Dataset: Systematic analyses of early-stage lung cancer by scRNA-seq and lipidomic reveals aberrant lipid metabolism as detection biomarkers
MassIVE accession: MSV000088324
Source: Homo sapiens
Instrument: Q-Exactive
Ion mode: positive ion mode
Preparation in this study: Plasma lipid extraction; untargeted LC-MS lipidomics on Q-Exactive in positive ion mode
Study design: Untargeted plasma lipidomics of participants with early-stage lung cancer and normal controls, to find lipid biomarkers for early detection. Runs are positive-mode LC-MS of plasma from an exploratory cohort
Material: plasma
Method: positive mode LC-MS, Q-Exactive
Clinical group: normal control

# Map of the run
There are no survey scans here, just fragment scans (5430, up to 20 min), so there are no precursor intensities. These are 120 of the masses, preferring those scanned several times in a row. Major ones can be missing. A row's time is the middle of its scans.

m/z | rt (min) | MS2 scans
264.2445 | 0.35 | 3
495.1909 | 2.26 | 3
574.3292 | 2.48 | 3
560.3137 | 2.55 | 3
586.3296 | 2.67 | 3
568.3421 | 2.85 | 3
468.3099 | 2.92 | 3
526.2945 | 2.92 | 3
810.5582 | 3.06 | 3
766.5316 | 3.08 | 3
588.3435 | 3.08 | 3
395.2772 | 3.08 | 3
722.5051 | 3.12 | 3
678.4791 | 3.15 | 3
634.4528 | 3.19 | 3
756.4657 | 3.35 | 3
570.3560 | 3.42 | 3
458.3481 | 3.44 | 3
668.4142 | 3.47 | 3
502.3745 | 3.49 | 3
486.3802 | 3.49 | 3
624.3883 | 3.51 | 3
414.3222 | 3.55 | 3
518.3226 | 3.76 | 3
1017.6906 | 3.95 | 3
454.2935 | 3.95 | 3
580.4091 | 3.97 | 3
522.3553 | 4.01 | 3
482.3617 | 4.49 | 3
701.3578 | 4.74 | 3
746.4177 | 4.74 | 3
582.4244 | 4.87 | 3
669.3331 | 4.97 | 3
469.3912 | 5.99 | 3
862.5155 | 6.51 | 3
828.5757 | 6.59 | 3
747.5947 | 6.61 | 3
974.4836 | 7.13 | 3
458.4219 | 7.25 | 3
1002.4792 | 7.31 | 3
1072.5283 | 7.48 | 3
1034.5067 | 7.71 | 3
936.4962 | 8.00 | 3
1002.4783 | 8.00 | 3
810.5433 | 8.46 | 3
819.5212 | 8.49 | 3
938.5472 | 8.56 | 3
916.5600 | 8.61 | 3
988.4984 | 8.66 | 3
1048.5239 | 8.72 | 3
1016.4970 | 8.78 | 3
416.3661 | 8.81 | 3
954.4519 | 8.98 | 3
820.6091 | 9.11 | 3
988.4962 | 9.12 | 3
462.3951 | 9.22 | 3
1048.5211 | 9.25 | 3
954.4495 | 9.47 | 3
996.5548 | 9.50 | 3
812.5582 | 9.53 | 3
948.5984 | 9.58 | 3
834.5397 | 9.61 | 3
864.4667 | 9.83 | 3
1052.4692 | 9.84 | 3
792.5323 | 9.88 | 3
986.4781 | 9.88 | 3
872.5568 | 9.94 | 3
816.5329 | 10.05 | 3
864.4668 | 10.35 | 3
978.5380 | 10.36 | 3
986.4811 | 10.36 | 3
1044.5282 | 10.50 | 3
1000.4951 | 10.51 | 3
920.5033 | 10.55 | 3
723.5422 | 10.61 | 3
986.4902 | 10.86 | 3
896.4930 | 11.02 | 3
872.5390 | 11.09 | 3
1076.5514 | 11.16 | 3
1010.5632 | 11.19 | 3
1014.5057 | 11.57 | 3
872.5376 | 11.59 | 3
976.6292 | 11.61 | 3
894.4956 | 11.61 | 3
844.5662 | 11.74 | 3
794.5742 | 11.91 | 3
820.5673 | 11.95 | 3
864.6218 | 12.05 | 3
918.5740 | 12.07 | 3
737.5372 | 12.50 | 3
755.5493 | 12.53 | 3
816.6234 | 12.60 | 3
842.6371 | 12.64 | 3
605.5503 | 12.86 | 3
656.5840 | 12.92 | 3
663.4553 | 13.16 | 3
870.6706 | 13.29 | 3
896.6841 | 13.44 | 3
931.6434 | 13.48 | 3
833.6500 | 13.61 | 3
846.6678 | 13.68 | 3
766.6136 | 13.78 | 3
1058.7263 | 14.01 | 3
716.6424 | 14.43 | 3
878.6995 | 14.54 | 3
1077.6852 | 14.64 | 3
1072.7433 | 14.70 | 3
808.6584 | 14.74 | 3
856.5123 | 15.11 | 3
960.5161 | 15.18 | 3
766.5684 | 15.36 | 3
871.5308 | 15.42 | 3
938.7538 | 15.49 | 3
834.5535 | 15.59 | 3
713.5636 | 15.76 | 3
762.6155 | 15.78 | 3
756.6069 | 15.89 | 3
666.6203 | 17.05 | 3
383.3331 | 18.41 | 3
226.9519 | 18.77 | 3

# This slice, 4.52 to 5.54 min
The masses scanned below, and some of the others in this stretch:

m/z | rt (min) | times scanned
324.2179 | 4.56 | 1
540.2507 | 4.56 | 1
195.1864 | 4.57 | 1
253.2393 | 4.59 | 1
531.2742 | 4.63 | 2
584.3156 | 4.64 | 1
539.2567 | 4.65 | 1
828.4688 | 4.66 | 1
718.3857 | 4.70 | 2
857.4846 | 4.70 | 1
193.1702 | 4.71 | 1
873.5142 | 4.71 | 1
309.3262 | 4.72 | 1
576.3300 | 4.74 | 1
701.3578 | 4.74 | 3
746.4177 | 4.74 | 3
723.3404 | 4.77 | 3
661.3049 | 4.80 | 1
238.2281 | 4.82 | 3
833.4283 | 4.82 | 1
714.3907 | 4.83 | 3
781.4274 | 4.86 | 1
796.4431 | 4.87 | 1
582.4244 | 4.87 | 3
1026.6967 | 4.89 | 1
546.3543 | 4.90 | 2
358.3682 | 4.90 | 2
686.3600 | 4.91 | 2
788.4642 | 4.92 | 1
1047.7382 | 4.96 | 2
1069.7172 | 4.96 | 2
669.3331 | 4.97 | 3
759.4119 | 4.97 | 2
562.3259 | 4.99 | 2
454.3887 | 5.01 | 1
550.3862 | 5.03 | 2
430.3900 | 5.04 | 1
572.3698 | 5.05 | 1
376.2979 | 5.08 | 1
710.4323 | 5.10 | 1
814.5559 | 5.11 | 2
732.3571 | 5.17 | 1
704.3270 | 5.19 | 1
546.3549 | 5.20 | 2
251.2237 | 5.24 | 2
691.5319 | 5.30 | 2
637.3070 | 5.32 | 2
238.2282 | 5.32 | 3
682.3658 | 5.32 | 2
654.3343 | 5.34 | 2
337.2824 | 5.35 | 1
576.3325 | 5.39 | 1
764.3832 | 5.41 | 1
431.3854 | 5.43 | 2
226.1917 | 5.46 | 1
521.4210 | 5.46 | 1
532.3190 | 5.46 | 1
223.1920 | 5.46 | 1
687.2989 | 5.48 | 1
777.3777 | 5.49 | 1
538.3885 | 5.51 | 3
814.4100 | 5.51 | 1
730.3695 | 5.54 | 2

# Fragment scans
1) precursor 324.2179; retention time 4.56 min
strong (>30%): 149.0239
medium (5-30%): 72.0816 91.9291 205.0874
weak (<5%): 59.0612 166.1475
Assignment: C18H30NO4+; most likely C18H26O4 as [M+NH4]+. No structure assigned. (p = 0.76).
Fragment ions: 149.0239: C8H5O3+
Candidates for C18H26O4 [M+NH4]+, with the chance of each: 1-O-butyl 2-O-hexyl benzene-1,2-dicarboxylate, CCCCCCOC(=O)c1ccccc1C(=O)OCCCC, p=0.06; CCCCOC(=O)c1ccccc1C(=O)OCC(CC)CC, p=0.04; something else, p=0.90

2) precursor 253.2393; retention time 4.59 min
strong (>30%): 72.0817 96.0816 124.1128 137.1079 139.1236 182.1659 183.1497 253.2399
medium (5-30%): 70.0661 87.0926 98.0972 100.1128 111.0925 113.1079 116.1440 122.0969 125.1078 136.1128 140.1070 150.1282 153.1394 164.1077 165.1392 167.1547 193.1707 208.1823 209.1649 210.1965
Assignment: Small ions: 153.1394 C9H17N2+, 139.1236 C8H15N2+, 136.1128 C9H14N+, 124.1128 C8H14N+, 122.0969 C8H12N+, 116.1440 C7H18N+, 113.1079 C6H13N2+, 111.0925 C6H11N2+, 100.1128 C6H14N+, 98.0972 C6H12N+, 96.0816 C6H10N+, 87.0926 C4H11N2+, 72.0817 C4H10N+, 70.0661 C4H8N+. Tentative formulas, best first: C14H29N4+ 0.24.

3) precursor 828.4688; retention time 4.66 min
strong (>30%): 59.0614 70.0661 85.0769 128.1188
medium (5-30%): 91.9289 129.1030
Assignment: Small ions: 85.0769 C4H9N2+, 70.0661 C4H8N+, 59.0614 C2H7N2+.

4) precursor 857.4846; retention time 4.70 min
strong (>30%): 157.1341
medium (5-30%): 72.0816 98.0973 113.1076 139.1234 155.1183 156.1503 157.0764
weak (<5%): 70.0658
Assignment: Small ions: 113.1076 C6H13N2+, 98.0973 C6H12N+, 72.0816 C4H10N+.

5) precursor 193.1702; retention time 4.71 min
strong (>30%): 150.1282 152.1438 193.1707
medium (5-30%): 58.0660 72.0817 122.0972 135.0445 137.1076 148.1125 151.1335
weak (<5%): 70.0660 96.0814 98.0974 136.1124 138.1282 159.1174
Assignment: Tentative composition C12H21N2+. (p = 0.69).
Fragment ions: 193.1707: C12H21N2+ (precursor); 152.1438: C10H18N+ loss of C2H3N; 150.1282: C10H16N+ loss of C2H5N; 148.1125: C10H14N+ loss of C2H7N; 138.1282: C9H16N+ loss of C3H5N; 137.1076: C8H13N2+ loss of C4H8; 136.1124: C9H14N+ loss of C3H7N; 122.0972: C8H12N+ loss of C4H9N; 98.0974: C6H12N+ loss of C6H9N; 96.0814: C6H10N+ loss of C6H11N; 72.0817: C4H10N+; 70.0660: C4H8N+; 58.0660: C3H8N+

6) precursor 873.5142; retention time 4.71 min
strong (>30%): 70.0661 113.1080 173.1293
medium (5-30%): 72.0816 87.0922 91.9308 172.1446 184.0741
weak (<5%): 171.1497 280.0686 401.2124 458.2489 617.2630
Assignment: Small ions: 172.1446 C8H18N3O+, 113.1080 C6H13N2+, 87.0922 C4H11N2+, 72.0816 C4H10N+, 70.0661 C4H8N+.

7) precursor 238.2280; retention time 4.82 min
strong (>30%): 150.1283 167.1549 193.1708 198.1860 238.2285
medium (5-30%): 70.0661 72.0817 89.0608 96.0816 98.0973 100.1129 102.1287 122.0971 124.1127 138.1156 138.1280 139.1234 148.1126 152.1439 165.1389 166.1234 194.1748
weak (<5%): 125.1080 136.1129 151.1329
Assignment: Tentative composition C14H28N3+. This spectrum alone may not be enough to confirm it. (p = 0.57).
Fragment ions: 238.2285: C14H28N3+ (precursor); 193.1708: C12H21N2+ loss of C2H7N; 167.1549: C10H19N2+ loss of C4H9N; 165.1389: C10H17N2+ loss of C4H11N; 152.1439: C10H18N+ loss of C4H10N2; 150.1283: C10H16N+ loss of C4H12N2; 139.1234: C8H15N2+ loss of C6H13N; 138.1280: C9H16N+; 136.1129: C9H14N+; 125.1080: C7H13N2+; 124.1127: C8H14N+; 122.0971: C8H12N+; 102.1287: C6H16N+; 100.1129: C6H14N+; 98.0973: C6H12N+; 96.0816: C6H10N+; 72.0817: C4H10N+; 70.0661: C4H8N+

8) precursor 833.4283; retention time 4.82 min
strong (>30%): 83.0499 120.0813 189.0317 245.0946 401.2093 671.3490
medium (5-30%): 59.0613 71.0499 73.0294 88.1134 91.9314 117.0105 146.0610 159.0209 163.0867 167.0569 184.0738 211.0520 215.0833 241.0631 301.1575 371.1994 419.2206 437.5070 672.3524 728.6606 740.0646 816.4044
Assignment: Small ions: 120.0813 C8H10N+, 88.1134 C5H14N+, 73.0294 C3H5O2+, 59.0613 C2H7N2+.

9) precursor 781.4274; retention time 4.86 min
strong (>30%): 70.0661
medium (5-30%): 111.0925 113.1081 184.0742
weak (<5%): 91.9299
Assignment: Small ions: 113.1081 C6H13N2+, 111.0925 C6H11N2+, 70.0661 C4H8N+.

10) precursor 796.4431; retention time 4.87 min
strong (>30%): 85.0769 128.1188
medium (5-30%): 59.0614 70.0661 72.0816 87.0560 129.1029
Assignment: Small ions: 87.0560 C3H7N2O+, 85.0769 C4H9N2+, 72.0816 C4H10N+, 70.0661 C4H8N+, 59.0614 C2H7N2+.

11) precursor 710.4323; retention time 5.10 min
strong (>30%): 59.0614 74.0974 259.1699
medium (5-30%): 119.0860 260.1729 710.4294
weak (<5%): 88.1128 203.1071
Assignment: Small ions: 119.0860 C9H11+, 74.0974 C4H12N+, 59.0614 C2H7N2+.

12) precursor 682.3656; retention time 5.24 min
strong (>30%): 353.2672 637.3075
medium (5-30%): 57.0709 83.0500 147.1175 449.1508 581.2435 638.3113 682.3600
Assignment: Mass differences fit C2H7N to 637.3075. Small ions: 147.1175 C11H15+, 57.0709 C4H9+.

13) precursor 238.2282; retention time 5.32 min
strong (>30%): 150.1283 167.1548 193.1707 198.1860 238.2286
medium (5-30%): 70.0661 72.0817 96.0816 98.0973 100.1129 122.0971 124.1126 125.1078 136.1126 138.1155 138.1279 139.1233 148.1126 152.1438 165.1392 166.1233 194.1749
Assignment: Tentative composition C14H28N3+. This spectrum alone may not be enough to confirm it. (p = 0.54).
Fragment ions: 238.2286: C14H28N3+ (precursor); 193.1707: C12H21N2+ loss of C2H7N; 167.1548: C10H19N2+ loss of C4H9N; 165.1392: C10H17N2+ loss of C4H11N; 152.1438: C10H18N+ loss of C4H10N2; 150.1283: C10H16N+ loss of C4H12N2; 139.1233: C8H15N2+ loss of C6H13N; 138.1279: C9H16N+; 136.1126: C9H14N+; 125.1078: C7H13N2+; 124.1126: C8H14N+; 122.0971: C8H12N+; 100.1129: C6H14N+; 98.0973: C6H12N+; 96.0816: C6H10N+; 72.0817: C4H10N+; 70.0661: C4H8N+

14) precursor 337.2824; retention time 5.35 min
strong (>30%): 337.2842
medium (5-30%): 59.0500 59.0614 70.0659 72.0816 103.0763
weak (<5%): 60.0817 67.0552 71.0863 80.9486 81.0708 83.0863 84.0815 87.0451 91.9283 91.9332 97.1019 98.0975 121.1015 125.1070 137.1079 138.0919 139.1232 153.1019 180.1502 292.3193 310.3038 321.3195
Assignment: Small ions: 137.1079 C8H13N2+, 98.0975 C6H12N+, 97.1019 C7H13+, 87.0451 C4H7O2+, 84.0815 C5H10N+, 83.0863 C6H11+, 81.0708 C6H9+, 72.0816 C4H10N+, 71.0863 C5H11+, 70.0659 C4H8N+, 67.0552 C5H7+, 60.0817 C3H10N+, 59.0614 C2H7N2+, 59.0500 C3H7O+.

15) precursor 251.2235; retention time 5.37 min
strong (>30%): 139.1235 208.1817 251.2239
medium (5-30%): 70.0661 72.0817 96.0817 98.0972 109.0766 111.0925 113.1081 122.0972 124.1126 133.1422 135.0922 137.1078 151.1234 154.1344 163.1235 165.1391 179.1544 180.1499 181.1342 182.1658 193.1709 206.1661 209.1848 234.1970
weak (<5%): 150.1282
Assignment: Tentative composition C14H27N4+. (p = 0.54).
Fragment ions: 251.2239: C14H27N4+ (precursor); 234.1970: C14H24N3+ loss of NH3; 208.1817: C12H22N3+ loss of C2H5N; 206.1661: C12H20N3+ loss of C2H7N; 193.1709: C12H21N2+ loss of C2H6N2; 182.1658: C10H20N3+ loss of C4H7N; 180.1499: C10H18N3+ loss of C4H9N; 179.1544: C11H19N2+ loss of C3H8N2; 165.1391: C10H17N2+ loss of C4H10N2; 163.1235: C10H15N2+ loss of C4H12N2; 154.1344: C8H16N3+ loss of C6H11N; 151.1234: C9H15N2+; 150.1282: C10H16N+; 139.1235: C8H15N2+; 137.1078: C8H13N2+; 135.0922: C8H11N2+; 124.1126: C8H14N+; 122.0972: C8H12N+; 113.1081: C6H13N2+; 111.0925: C6H11N2+; 109.0766: C6H9N2+; 98.0972: C6H12N+; 96.0817: C6H10N+; 72.0817: C4H10N+; 70.0661: C4H8N+

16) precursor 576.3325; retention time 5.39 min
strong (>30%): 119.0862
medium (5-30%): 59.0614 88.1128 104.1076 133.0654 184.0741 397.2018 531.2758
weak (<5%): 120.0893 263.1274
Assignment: Mass differences fit C2H7N to 531.2758. Small ions: 119.0862 C9H11+, 104.1076 C5H14NO+, 88.1128 C5H14N+, 59.0614 C2H7N2+.

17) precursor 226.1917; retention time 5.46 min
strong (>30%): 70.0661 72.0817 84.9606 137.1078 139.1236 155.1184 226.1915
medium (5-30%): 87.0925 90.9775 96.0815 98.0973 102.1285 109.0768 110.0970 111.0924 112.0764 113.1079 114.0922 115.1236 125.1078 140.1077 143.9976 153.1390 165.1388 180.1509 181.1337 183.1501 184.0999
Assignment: Level 4: C12H23N3O | [M+H]+.
Fragment ions: 226.1915: C12H24N3O+ (precursor); 183.1501: C10H19N2O+ loss of C2H5N; 181.1337: C10H17N2O+ loss of C2H7N; 180.1509: C10H18N3+ loss of C2H6O; 165.1388: C10H17N2+ loss of C2H7NO; 155.1184: C8H15N2O+ loss of C4H9N; 153.1390: C9H17N2+ loss of C3H7NO; 140.1077: C8H14NO+ loss of C4H10N2; 139.1236: C8H15N2+ loss of C4H9NO; 137.1078: C8H13N2+ loss of C4H11NO; 125.1078: C7H13N2+; 115.1236: C6H15N2+; 114.0922: C6H12NO+; 113.1079: C6H13N2+; 112.0764: C6H10NO+; 111.0924: C6H11N2+; 110.0970: C7H12N+; 109.0768: C6H9N2+; 102.1285: C6H16N+; 98.0973: C6H12N+; 96.0815: C6H10N+; 87.0925: C4H11N2+; 72.0817: C4H10N+; 70.0661: C4H8N+

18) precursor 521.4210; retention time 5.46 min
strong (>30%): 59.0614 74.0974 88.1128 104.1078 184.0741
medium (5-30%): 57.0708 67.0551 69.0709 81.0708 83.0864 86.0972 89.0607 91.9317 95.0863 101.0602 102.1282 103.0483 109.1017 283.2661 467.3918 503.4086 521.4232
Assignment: Mass differences fit 3 H2O to 467.3918. Small ions: 109.1017 C8H13+, 104.1078 C5H14NO+, 102.1282 C6H16N+, 95.0863 C7H11+, 89.0607 C4H9O2+, 88.1128 C5H14N+, 86.0972 C5H12N+, 83.0864 C6H11+, 81.0708 C6H9+, 74.0974 C4H12N+, 69.0709 C5H9+, 67.0551 C5H7+, 59.0614 C2H7N2+, 57.0708 C4H9+.

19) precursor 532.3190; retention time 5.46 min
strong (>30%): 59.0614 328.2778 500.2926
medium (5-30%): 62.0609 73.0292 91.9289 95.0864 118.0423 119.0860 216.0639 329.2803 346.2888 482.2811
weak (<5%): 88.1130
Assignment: Mass differences fit CH4O to 500.2926. Small ions: 119.0860 C9H11+, 95.0864 C7H11+, 73.0292 C3H5O2+, 62.0609 C2H8NO+, 59.0614 C2H7N2+. Tentative formulas, best first: C32H42N3O4+ 0.09.

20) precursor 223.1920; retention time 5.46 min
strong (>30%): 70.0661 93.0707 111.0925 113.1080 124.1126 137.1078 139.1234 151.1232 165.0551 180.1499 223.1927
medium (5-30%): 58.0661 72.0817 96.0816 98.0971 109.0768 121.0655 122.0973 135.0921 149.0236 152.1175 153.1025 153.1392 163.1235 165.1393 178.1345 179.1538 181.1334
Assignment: Tentative composition C12H23N4+. (p = 0.52).
Fragment ions: 223.1927: C12H23N4+ (precursor); 180.1499: C10H18N3+ loss of C2H5N; 178.1345: C10H16N3+ loss of C2H7N; 165.1393: C10H17N2+ loss of C2H6N2; 163.1235: C10H15N2+ loss of C2H8N2; 153.1392: C9H17N2+ loss of C3H6N2; 151.1232: C9H15N2+ loss of C3H8N2; 139.1234: C8H15N2+ loss of C4H8N2; 137.1078: C8H13N2+ loss of C4H10N2; 135.0921: C8H11N2+ loss of C4H12N2; 124.1126: C8H14N+ loss of C4H9N3; 122.0973: C8H12N+; 113.1080: C6H13N2+; 111.0925: C6H11N2+; 109.0768: C6H9N2+; 98.0971: C6H12N+; 96.0816: C6H10N+; 93.0707: C7H9+; 72.0817: C4H10N+; 70.0661: C4H8N+; 58.0661: C3H8N+

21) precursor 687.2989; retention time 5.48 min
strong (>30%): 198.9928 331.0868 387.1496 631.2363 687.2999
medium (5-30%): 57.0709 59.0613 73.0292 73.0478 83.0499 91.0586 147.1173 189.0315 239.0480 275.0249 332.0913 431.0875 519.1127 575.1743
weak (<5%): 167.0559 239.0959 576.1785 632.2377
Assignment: Mass differences fit C4H8 to 631.2363. Small ions: 73.0292 C3H5O2+, 59.0613 C2H7N2+, 57.0709 C4H9+.

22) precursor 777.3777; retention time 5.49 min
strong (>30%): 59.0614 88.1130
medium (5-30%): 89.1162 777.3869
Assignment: Small ions: 88.1130 C5H14N+, 59.0614 C2H7N2+.

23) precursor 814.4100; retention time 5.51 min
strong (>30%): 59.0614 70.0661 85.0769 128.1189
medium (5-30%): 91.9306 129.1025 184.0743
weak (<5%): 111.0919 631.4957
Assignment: Small ions: 85.0769 C4H9N2+, 70.0661 C4H8N+, 59.0614 C2H7N2+.

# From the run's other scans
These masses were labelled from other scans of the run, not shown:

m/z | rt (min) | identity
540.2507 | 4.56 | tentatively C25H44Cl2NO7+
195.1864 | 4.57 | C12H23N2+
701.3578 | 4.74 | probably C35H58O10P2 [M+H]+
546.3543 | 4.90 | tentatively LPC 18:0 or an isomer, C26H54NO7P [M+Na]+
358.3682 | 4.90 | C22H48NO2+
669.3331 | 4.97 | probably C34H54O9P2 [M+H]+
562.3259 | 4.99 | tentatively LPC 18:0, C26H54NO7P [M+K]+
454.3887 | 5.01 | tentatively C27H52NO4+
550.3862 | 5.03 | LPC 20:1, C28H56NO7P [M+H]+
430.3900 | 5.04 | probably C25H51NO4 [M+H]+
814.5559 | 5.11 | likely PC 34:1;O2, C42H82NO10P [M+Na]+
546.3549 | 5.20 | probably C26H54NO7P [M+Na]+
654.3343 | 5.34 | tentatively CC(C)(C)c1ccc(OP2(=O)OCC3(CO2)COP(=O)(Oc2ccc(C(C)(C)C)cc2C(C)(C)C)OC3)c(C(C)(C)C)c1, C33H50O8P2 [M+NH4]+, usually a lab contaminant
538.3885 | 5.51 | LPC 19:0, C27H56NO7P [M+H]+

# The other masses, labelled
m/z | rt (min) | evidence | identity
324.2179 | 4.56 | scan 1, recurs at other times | probably C18H26O4 [M+NH4]+ (perhaps background, or a peak's tail)
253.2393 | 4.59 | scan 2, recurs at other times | unassigned (perhaps background, or a peak's tail)
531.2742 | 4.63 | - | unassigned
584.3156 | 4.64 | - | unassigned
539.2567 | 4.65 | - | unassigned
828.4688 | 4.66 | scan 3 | unassigned
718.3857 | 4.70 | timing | probably [M+NH4]+ of the molecule that gives 701.3578 (C35H58O10P2)
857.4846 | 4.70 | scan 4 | unassigned
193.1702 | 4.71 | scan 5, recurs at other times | tentatively C12H21N2+ (perhaps background, or a peak's tail)
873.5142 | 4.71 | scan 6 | unassigned
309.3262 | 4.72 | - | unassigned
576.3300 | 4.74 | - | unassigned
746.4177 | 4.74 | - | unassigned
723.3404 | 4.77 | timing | probably [M+Na]+ of the molecule that gives 701.3578 (C35H58O10P2)
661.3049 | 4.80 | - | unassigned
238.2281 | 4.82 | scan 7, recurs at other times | tentatively C14H28N3+ (perhaps background, or a peak's tail)
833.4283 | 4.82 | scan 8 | unassigned
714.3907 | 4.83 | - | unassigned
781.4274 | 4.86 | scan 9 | unassigned
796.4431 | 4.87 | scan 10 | unassigned
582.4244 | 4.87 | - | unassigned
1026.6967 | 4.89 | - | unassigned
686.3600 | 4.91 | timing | probably [M+NH4]+ of the molecule that gives 669.3331 (C34H54O9P2)
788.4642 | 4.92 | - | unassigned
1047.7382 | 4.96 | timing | probably [2M+H]+ of the molecule that gives 546.3543 (tentatively LPC 18:0 or an isomer)
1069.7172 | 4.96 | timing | probably [2M+Na]+ of the molecule that gives 546.3543 (tentatively LPC 18:0 or an isomer)
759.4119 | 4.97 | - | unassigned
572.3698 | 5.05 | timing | probably [M+Na]+ of the molecule that gives 550.3862 (LPC 20:1)
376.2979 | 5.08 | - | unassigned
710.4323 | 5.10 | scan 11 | unassigned
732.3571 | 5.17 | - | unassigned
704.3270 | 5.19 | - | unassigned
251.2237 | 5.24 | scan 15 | tentatively C14H27N4+
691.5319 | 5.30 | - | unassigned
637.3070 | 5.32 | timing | probably [M+H]+ of the molecule that gives 654.3343 (C33H50O8P2), usually a lab contaminant
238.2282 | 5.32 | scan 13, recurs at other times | tentatively C14H28N3+ (perhaps background, or a peak's tail)
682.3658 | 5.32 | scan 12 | unassigned
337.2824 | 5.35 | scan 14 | unassigned
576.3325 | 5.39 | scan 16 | unassigned
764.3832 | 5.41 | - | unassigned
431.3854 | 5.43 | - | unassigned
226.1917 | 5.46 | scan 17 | probably C12H23N3O [M+H]+
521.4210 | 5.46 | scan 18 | unassigned
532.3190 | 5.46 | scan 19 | unassigned
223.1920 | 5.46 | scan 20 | tentatively C12H23N4+
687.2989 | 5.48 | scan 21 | unassigned
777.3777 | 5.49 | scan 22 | unassigned
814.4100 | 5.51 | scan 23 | unassigned
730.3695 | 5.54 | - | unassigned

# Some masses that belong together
- At 4.74 min, 3 masses probably come from one molecule, C35H58O10P2: 701.3578 [M+H]+, 723.3404 [M+Na]+ and 718.3857 [M+NH4]+.
- At 4.90 min, 3 masses probably come from one molecule, tentatively LPC 18:0 or an isomer (C26H54NO7P): 546.3543 [M+Na]+, 1047.7382 [2M+H]+ and 1069.7172 [2M+Na]+.
- At 4.97 min, 2 masses probably come from one molecule, C34H54O9P2: 669.3331 [M+H]+ and 686.3600 [M+NH4]+.
- At 5.03 min, 2 masses probably come from one molecule, LPC 20:1 (C28H56NO7P): 550.3862 [M+H]+ and 572.3698 [M+Na]+.
- At 5.34 min, 2 masses probably come from one molecule, tentatively CC(C)(C)c1ccc(OP2(=O)OCC3(CO2)COP(=O)(Oc2ccc(C(C)(C)C)cc2C(C)(C)C)OC3)c(C(C)(C)C)c1 (C33H50O8P2), usually a lab contaminant: 654.3343 [M+NH4]+ and 637.3070 [M+H]+.